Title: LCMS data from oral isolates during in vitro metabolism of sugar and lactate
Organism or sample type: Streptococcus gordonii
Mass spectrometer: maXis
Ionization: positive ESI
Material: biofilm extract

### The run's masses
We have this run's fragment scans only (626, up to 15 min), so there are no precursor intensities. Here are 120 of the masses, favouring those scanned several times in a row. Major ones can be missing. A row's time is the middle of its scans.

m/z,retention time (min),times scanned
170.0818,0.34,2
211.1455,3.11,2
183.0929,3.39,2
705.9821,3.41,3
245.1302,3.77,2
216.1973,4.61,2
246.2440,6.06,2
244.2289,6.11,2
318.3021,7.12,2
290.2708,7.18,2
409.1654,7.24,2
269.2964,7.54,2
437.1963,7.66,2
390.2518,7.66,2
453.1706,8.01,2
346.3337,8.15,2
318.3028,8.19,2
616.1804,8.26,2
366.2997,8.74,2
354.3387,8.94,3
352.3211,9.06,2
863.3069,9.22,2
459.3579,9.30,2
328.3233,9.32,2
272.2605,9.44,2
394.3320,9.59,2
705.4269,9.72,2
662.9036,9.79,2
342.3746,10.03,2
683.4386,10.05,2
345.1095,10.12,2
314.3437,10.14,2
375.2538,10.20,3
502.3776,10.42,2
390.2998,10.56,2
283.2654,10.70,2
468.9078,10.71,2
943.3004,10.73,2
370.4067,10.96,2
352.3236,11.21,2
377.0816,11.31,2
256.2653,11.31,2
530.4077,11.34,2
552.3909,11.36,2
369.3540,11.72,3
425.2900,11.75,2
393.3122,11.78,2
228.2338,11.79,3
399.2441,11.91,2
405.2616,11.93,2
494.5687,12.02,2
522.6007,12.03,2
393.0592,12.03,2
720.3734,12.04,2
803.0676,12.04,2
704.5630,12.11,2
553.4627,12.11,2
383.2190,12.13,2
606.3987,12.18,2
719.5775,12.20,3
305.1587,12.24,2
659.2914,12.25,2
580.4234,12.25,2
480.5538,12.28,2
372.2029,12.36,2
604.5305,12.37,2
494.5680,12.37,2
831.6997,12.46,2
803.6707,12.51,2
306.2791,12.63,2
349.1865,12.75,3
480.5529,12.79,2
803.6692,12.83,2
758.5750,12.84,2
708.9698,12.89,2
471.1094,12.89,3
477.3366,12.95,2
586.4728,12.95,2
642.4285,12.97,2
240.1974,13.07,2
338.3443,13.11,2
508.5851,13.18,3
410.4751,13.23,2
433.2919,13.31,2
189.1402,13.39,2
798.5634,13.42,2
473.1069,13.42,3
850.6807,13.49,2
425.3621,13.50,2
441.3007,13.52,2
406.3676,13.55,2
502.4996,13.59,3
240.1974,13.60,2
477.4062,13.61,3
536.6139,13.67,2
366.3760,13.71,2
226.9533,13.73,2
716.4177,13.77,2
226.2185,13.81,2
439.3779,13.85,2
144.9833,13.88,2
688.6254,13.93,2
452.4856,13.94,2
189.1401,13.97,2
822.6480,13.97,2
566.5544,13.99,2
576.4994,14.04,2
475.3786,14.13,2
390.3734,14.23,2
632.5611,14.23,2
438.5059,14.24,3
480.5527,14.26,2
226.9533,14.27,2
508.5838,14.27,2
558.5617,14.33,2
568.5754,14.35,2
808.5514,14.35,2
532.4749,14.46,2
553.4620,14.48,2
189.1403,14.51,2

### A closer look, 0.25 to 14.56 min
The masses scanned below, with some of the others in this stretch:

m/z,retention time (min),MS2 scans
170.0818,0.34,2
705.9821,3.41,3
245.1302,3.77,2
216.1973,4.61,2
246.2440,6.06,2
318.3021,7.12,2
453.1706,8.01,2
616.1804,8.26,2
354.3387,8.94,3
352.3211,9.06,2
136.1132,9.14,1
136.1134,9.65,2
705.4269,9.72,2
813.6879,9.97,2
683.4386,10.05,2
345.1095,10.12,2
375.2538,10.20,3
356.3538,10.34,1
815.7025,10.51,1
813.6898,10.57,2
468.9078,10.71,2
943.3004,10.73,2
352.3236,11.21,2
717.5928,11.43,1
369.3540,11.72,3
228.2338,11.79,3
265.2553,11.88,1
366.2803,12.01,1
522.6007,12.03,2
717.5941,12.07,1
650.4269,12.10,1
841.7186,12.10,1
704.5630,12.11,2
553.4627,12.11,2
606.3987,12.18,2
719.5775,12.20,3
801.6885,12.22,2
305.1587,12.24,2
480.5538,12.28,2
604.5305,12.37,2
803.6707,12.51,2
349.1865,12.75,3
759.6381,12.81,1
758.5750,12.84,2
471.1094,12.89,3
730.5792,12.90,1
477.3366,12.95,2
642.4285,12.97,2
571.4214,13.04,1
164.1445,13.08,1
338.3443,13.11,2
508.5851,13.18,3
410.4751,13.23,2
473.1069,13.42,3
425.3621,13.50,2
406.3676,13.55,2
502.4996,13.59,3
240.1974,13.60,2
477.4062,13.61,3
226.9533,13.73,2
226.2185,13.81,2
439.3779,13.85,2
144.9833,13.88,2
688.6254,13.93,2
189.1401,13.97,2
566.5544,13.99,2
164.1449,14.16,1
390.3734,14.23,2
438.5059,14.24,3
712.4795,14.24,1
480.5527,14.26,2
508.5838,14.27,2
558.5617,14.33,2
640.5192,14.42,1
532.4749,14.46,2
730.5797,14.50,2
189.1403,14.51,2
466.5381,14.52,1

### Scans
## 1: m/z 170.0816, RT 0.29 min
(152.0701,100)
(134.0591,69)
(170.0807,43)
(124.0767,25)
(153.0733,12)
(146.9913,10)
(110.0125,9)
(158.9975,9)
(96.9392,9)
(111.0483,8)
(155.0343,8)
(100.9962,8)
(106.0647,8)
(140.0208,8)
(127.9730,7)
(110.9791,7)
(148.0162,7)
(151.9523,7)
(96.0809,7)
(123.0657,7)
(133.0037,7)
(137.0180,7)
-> Likely formula C8H11NO3 ([M+H]+, ion C8H12NO3+). Estimated probability 0.90.
Ranked candidates for C8H11NO3 [M+H]+:
- pyridoxine, Cc1ncc(CO)c(CO)c1O 32%
- 2,5-bis(hydroxymethyl)-4-methylpyridin-3-ol, Cc1c(CO)cnc(CO)c1O 8%
- none of these 60%
Annotated peaks:
- 170.0807 = C8H12NO3+ (precursor)
- 152.0701 = C8H10NO2+ (loss of H2O)
- 134.0591 = C8H8NO+ (loss of 2 H2O)
- 124.0767 = C7H10NO+ (loss of CH2O2)
- 106.0647 = C7H8N+ (loss of CH2O2 + H2O)
- 96.0809 = C6H10N+ (loss of C2H2O3)

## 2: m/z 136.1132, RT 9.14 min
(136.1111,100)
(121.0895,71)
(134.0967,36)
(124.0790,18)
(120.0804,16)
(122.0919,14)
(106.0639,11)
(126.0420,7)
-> Composition C9H14N+; not identified further. Estimated probability 1.00. Likely class: Pyridines and derivatives.
Annotated peaks:
- 136.1111 = C9H14N+ (precursor)
- 120.0804 = C8H10N+ (loss of CH4)
- 106.0639 = C7H8N+ (loss of C2H6)

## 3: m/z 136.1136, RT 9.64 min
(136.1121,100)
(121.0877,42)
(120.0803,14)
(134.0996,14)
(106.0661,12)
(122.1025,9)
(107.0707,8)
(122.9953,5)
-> Composition C9H14N+; not identified further. Estimated probability 1.00. Likely class: Pyridines and derivatives.
Annotated peaks:
- 136.1121 = C9H14N+ (precursor)
- 120.0803 = C8H10N+ (loss of CH4)
- 106.0661 = C7H8N+ (loss of C2H6)

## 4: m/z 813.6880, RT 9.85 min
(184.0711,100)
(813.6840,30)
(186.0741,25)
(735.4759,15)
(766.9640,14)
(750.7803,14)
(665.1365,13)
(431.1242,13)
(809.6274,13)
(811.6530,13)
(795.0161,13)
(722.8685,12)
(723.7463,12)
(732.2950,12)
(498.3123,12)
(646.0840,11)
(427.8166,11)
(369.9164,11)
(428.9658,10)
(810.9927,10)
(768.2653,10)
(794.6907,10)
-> SM 42:2;O2, C47H93N2O6P, [M+H]+; sphingomyelin by its class-specific fragments.
Annotated peaks:
- 813.6840 = C47H94N2O6P+ (precursor)
- 184.0711 = C5H15NO4P+

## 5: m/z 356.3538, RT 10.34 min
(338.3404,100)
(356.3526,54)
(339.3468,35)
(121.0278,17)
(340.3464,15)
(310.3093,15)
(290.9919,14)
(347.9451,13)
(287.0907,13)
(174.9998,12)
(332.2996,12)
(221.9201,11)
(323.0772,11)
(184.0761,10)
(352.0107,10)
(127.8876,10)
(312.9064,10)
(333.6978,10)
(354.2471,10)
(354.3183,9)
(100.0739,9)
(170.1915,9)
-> Composition C22H46NO2+; not identified further. Estimated probability 0.95.
Annotated peaks:
- 356.3526 = C22H46NO2+ (precursor)
- 338.3404 = C22H44NO+ (loss of H2O)
- 310.3093 = C20H40NO+ (loss of C2H6O)
- 170.1915 = C11H24N+
- 100.0739 = C5H10NO+

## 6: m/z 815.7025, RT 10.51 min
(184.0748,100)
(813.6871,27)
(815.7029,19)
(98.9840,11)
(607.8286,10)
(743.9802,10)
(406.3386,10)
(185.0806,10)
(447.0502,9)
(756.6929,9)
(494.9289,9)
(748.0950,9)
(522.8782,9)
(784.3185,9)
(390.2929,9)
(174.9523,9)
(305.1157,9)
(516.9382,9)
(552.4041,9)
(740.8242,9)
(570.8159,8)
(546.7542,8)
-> Level 3: SM 42:1;O2 | C47H95N2O6P | [M+H]+.
Annotated peaks:
- 815.7029 = C47H96N2O6P+ (precursor)
- 756.6929 = C46H95NO4P+ (loss of CHNO2)
- 98.9840 = H4O4P+

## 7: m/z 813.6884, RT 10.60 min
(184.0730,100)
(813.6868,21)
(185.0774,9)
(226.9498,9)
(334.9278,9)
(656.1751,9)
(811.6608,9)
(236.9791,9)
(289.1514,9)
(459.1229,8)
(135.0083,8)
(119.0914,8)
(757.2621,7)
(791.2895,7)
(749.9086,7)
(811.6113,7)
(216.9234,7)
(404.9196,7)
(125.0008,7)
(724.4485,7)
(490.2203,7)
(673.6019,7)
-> Fragments are those of a sphingomyelin. Mass fits SM 42:2;O2, C47H93N2O6P, as [M+H]+. Sum composition; the individual chains are not resolved.
Annotated peaks:
- 813.6868 = C47H94N2O6P+ (precursor)
- 184.0730 = C5H15NO4P+
- 125.0008 = C2H6O4P+

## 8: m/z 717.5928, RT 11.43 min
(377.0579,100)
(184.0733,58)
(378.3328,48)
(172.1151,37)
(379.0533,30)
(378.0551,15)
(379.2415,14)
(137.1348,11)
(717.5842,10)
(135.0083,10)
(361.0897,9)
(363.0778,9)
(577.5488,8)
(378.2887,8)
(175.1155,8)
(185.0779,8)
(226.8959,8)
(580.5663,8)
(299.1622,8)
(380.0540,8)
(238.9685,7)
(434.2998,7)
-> Lipid: SM 35:1;O2 (C40H81N2O6P, [M+H]+).
Annotated peaks:
- 717.5842 = C40H82N2O6P+ (precursor)
- 580.5663 = C37H74NO3+
- 434.2998 = C22H45NO5P+
- 378.3328 = C24H44NO2+

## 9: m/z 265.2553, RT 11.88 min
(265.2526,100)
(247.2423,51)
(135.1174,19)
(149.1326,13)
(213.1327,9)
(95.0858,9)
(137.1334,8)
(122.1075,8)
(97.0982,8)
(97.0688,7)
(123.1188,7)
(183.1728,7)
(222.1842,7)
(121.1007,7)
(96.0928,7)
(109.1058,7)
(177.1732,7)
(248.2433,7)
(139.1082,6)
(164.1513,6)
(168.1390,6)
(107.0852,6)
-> Composition C18H33O+; not identified further. Estimated probability 0.92.
Annotated peaks:
- 265.2526 = C18H33O+ (precursor)
- 247.2423 = C18H31+ (loss of H2O)
- 183.1728 = C12H23O+ (loss of C6H10)
- 149.1326 = C11H17+
- 137.1334 = C10H17+
- 135.1174 = C10H15+
- 121.1007 = C9H13+
- 107.0852 = C8H11+
- 95.0858 = C7H11+

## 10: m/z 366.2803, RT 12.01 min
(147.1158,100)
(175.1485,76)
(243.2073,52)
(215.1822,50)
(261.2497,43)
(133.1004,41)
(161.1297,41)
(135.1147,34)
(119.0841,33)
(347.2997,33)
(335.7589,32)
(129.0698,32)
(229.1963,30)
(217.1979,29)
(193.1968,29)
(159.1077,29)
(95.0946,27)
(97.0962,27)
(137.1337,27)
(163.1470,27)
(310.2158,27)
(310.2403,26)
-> Losses from the precursor: C4H8 to 310.2158. Low-mass fragments fit 137.1337 C10H17+.

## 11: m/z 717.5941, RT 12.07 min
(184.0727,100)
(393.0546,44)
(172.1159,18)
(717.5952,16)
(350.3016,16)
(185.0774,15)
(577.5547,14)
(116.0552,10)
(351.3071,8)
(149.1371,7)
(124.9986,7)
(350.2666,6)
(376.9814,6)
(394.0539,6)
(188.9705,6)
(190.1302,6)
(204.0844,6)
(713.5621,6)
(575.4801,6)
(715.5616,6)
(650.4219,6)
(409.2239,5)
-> [M+H]+ of SM 35:1;O2, C40H81N2O6P (rule-based lipid annotation).
Annotated peaks:
- 717.5952 = C40H82N2O6P+ (precursor)
- 575.4801 = C33H68O5P+
- 350.3016 = C22H40NO2+
- 350.2666 = C21H36NO3+
- 184.0727 = C5H15NO4P+

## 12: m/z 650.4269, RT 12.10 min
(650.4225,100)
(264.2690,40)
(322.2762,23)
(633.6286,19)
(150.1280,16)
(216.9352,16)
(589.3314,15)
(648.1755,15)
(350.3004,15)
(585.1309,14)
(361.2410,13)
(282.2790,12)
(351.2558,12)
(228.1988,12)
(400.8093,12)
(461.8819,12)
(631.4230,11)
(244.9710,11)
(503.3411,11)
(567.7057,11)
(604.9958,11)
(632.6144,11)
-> Low-mass fragments fit 150.1280 C10H16N+.

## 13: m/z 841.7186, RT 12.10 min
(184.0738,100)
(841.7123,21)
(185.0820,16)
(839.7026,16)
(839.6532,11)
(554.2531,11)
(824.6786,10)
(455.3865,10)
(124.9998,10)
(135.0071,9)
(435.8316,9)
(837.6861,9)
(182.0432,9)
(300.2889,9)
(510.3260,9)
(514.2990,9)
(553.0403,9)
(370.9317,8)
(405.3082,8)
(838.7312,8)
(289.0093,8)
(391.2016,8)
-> sphingomyelin; SM 44:2;O2; C49H97N2O6P; [M+H]+. Sum composition; the individual chains are not resolved.
Annotated peaks:
- 841.7123 = C49H98N2O6P+ (precursor)
- 824.6786 = C49H95NO6P+ (loss of NH3)
- 300.2889 = C18H38NO2+
- 124.9998 = C2H6O4P+

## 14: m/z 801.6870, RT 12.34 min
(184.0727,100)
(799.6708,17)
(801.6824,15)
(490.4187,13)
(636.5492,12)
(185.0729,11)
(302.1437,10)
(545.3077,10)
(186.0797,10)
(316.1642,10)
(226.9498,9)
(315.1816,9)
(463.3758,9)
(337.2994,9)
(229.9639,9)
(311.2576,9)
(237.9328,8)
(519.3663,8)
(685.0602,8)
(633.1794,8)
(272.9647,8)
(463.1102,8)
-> Lipid: SM 41:1;O2 (C46H93N2O6P, [M+H]+). Only the total of carbons and double bonds is known.
Annotated peaks:
- 801.6824 = C46H94N2O6P+ (precursor)
- 316.1642 = C15H27NO4P+
- 184.0727 = C5H15NO4P+

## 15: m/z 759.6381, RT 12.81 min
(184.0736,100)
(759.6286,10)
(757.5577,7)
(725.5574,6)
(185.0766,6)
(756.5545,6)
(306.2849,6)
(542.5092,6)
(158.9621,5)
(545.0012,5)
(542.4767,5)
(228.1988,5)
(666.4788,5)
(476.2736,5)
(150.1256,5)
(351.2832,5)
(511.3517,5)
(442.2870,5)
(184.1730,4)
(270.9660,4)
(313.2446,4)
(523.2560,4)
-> Lipid: SM 38:1;O2 (C43H87N2O6P, [M+H]+).
Annotated peaks:
- 759.6286 = C43H88N2O6P+ (precursor)
- 313.2446 = C17H33N2O3+
- 150.1256 = C10H16N+

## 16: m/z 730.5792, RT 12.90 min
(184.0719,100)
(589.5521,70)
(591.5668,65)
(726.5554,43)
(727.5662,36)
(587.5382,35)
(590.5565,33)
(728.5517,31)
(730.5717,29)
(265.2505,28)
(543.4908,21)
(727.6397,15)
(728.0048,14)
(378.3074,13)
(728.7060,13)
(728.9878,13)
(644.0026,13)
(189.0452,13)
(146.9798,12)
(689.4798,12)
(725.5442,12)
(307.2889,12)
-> Composition C41H81NO7P+; not identified further. Estimated probability 0.92.
Annotated peaks:
- 730.5717 = C41H81NO7P+ (precursor)
- 589.5521 = C39H73O3+
- 587.5382 = C39H71O3+
- 265.2505 = C18H33O+
- 184.0719 = C5H15NO4P+

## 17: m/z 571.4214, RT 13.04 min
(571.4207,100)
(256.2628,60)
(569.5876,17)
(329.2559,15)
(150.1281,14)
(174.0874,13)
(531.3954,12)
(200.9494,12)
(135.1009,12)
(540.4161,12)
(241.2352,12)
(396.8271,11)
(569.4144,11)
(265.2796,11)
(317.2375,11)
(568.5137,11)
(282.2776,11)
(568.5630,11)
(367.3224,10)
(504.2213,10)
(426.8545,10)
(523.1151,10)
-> Low-mass fragments fit 150.1281 C10H16N+, 135.1009 C6H15O3+.

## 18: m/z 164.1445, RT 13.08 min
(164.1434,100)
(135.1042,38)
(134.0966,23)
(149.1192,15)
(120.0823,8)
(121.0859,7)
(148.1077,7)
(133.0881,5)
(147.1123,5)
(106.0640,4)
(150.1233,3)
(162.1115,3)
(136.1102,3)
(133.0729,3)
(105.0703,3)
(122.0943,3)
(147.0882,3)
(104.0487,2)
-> Likely formula C11H17N ([M+H]+, ion C11H18N+). Estimated probability 0.97.
Annotated peaks:
- 164.1434 = C11H18N+ (precursor)
- 134.0966 = C9H12N+ (loss of C2H6)
- 122.0943 = C8H12N+ (loss of C3H6)
- 120.0823 = C8H10N+ (loss of C3H8)
- 106.0640 = C7H8N+ (loss of C4H10)
- 105.0703 = C8H9+ (loss of C3H9N)

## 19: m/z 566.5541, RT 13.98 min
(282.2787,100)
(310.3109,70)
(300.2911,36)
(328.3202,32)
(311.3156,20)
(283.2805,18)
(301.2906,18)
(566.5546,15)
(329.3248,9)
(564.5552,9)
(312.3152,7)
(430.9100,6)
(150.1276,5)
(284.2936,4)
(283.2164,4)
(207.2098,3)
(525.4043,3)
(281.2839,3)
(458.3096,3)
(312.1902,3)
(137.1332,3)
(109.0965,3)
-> Likely formula C36H71NO3 ([M+H]+, ion C36H72NO3+). Estimated probability 0.97. Likely class: Fatty Acyls.
Ranked candidates for C36H71NO3 [M+H]+:
- CCCCCCCCCCCCCCCCCC(=O)NCCOC(=O)CCCCCCCCCCCCCCC (in silico) 8%
- CCCCCCCCCCCCCCCCCC(=O)OCCNC(=O)CCCCCCCCCCCCCCC (in silico) 6%
- N-hexadecanoyl-N-(2-hydroxyethyl)octadecanamide, CCCCCCCCCCCCCCCCCC(=O)N(CCO)C(=O)CCCCCCCCCCCCCCC 5%
- none of these 81%
Annotated peaks:
- 566.5546 = C36H72NO3+ (precursor)
- 328.3202 = C20H42NO2+
- 310.3109 = C20H40NO+
- 301.2906 = C22H37+
- 300.2911 = C18H38NO2+
- 284.2936 = C18H38NO+
- 282.2787 = C18H36NO+
- 150.1276 = C10H16N+

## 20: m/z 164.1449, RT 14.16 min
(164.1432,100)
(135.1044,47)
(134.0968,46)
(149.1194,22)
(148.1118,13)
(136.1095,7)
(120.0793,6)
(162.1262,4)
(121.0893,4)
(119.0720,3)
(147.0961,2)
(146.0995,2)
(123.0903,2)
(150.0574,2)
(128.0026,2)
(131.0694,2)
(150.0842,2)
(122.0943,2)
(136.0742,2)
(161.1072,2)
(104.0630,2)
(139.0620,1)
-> Likely formula C11H17N ([M+H]+, ion C11H18N+). Estimated probability 0.98. Likely class: Pyridines and derivatives.
Annotated peaks:
- 164.1432 = C11H18N+ (precursor)
- 148.1118 = C10H14N+ (loss of CH4)
- 134.0968 = C9H12N+ (loss of C2H6)
- 122.0943 = C8H12N+ (loss of C3H6)
- 120.0793 = C8H10N+ (loss of C3H8)

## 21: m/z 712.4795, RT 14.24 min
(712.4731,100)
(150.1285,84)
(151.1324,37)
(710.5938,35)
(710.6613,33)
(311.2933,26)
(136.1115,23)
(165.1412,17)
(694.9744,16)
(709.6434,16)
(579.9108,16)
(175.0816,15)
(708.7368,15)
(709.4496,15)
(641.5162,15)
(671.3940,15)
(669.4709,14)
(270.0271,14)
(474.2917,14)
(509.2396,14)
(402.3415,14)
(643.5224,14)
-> Losses from the precursor: HNCO to 669.4709. Low-mass fragments fit 150.1285 C10H16N+.

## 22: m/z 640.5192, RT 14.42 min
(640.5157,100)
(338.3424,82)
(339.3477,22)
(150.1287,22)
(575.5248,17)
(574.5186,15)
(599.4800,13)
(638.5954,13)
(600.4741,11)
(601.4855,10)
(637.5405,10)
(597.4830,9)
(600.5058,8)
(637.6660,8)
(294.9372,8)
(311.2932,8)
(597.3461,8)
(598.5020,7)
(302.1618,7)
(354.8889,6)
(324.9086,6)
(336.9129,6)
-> Tentative formulas, best first: C37H70NO7+ 0.25. Low-mass fragments fit 150.1287 C10H16N+.

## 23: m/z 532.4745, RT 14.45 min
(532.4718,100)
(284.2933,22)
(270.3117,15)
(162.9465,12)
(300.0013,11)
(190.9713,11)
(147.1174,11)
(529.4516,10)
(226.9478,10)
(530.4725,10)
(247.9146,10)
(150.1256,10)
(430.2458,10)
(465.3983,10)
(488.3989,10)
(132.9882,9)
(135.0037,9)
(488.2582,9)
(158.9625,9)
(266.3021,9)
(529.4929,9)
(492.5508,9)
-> Best ion formula, uncertain: C34H62NO3+.

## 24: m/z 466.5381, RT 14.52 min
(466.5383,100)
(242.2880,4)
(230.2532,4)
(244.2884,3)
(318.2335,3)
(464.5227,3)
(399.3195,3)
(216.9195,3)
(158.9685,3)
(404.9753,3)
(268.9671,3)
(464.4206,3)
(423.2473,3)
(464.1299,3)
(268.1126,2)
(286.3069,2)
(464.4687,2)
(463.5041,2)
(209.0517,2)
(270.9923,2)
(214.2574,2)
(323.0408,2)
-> Best ion formula, uncertain: C32H68N+. This scan alone may not settle the call.

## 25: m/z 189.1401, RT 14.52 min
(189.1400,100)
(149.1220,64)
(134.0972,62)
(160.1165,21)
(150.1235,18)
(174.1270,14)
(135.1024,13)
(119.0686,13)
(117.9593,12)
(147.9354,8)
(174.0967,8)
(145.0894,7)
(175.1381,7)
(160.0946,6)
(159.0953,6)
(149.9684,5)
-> Best ion formula, uncertain: C12H17N2+. This scan alone may not settle the call.

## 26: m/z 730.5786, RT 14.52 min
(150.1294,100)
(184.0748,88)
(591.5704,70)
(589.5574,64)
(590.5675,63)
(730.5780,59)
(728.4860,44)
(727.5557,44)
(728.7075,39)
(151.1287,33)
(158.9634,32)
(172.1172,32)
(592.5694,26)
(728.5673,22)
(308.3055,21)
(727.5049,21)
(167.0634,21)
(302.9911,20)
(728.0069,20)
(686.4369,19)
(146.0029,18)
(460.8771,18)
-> Best ion formula, uncertain: C41H81NO7P+.

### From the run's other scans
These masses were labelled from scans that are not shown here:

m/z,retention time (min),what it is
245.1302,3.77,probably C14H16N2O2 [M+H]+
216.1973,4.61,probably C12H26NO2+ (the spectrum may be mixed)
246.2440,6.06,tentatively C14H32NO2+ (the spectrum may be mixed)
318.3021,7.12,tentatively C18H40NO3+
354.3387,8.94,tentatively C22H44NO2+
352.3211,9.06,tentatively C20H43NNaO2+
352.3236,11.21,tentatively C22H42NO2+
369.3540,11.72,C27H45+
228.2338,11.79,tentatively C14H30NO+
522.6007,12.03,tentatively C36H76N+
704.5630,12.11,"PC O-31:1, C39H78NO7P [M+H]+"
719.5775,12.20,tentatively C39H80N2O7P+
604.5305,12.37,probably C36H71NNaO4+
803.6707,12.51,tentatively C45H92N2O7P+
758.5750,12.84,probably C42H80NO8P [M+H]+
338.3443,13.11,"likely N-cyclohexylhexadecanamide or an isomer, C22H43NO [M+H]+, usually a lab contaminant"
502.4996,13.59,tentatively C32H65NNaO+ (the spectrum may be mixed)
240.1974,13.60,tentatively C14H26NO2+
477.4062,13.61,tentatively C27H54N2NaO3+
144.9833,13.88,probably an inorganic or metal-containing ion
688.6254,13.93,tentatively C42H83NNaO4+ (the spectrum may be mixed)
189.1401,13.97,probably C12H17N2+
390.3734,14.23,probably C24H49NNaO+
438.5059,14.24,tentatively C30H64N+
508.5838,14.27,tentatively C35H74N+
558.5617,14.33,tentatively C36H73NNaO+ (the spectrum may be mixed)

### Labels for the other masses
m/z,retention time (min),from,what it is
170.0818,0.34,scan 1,probably C8H11NO3 [M+H]+
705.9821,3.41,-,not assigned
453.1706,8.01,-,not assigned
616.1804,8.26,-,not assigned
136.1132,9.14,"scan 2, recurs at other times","C9H14N+ (perhaps background, or a peak's tail)"
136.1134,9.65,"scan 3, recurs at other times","C9H14N+ (perhaps background, or a peak's tail)"
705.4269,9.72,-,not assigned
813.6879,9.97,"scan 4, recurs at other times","SM 42:2;O2, C47H93N2O6P [M+H]+ (perhaps background, or a peak's tail)"
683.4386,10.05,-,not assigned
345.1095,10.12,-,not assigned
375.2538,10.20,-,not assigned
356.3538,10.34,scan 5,C22H46NO2+
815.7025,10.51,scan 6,"SM 42:1;O2, C47H95N2O6P [M+H]+"
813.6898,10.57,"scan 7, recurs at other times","SM 42:2;O2, C47H93N2O6P [M+H]+ (perhaps background, or a peak's tail)"
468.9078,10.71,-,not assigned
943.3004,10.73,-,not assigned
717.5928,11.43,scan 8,"SM 35:1;O2, C40H81N2O6P [M+H]+"
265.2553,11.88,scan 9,C18H33O+
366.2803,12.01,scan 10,not assigned
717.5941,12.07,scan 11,"SM 35:1;O2, C40H81N2O6P [M+H]+"
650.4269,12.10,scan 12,not assigned
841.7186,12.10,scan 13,"SM 44:2;O2, C49H97N2O6P [M+H]+"
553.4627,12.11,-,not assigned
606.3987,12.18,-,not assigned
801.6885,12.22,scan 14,"SM 41:1;O2, C46H93N2O6P [M+H]+"
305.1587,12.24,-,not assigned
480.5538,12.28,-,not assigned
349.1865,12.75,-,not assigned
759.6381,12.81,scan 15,"SM 38:1;O2, C43H87N2O6P [M+H]+"
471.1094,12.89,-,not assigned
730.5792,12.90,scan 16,C41H81NO7P+
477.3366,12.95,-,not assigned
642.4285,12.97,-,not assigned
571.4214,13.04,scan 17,not assigned
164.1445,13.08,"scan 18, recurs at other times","probably C11H17N [M+H]+ (perhaps background, or a peak's tail)"
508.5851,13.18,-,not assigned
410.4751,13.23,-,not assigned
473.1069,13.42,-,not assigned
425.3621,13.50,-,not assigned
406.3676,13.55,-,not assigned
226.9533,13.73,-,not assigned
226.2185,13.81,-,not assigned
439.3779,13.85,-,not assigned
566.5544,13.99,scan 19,probably C36H71NO3 [M+H]+
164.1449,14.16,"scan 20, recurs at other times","probably C11H17N [M+H]+ (perhaps background, or a peak's tail)"
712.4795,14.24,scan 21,not assigned
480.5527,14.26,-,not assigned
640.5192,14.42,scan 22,not assigned
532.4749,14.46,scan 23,tentatively C34H62NO3+
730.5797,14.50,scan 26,tentatively C41H81NO7P+
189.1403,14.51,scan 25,tentatively C12H17N2+
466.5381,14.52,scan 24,tentatively C32H68N+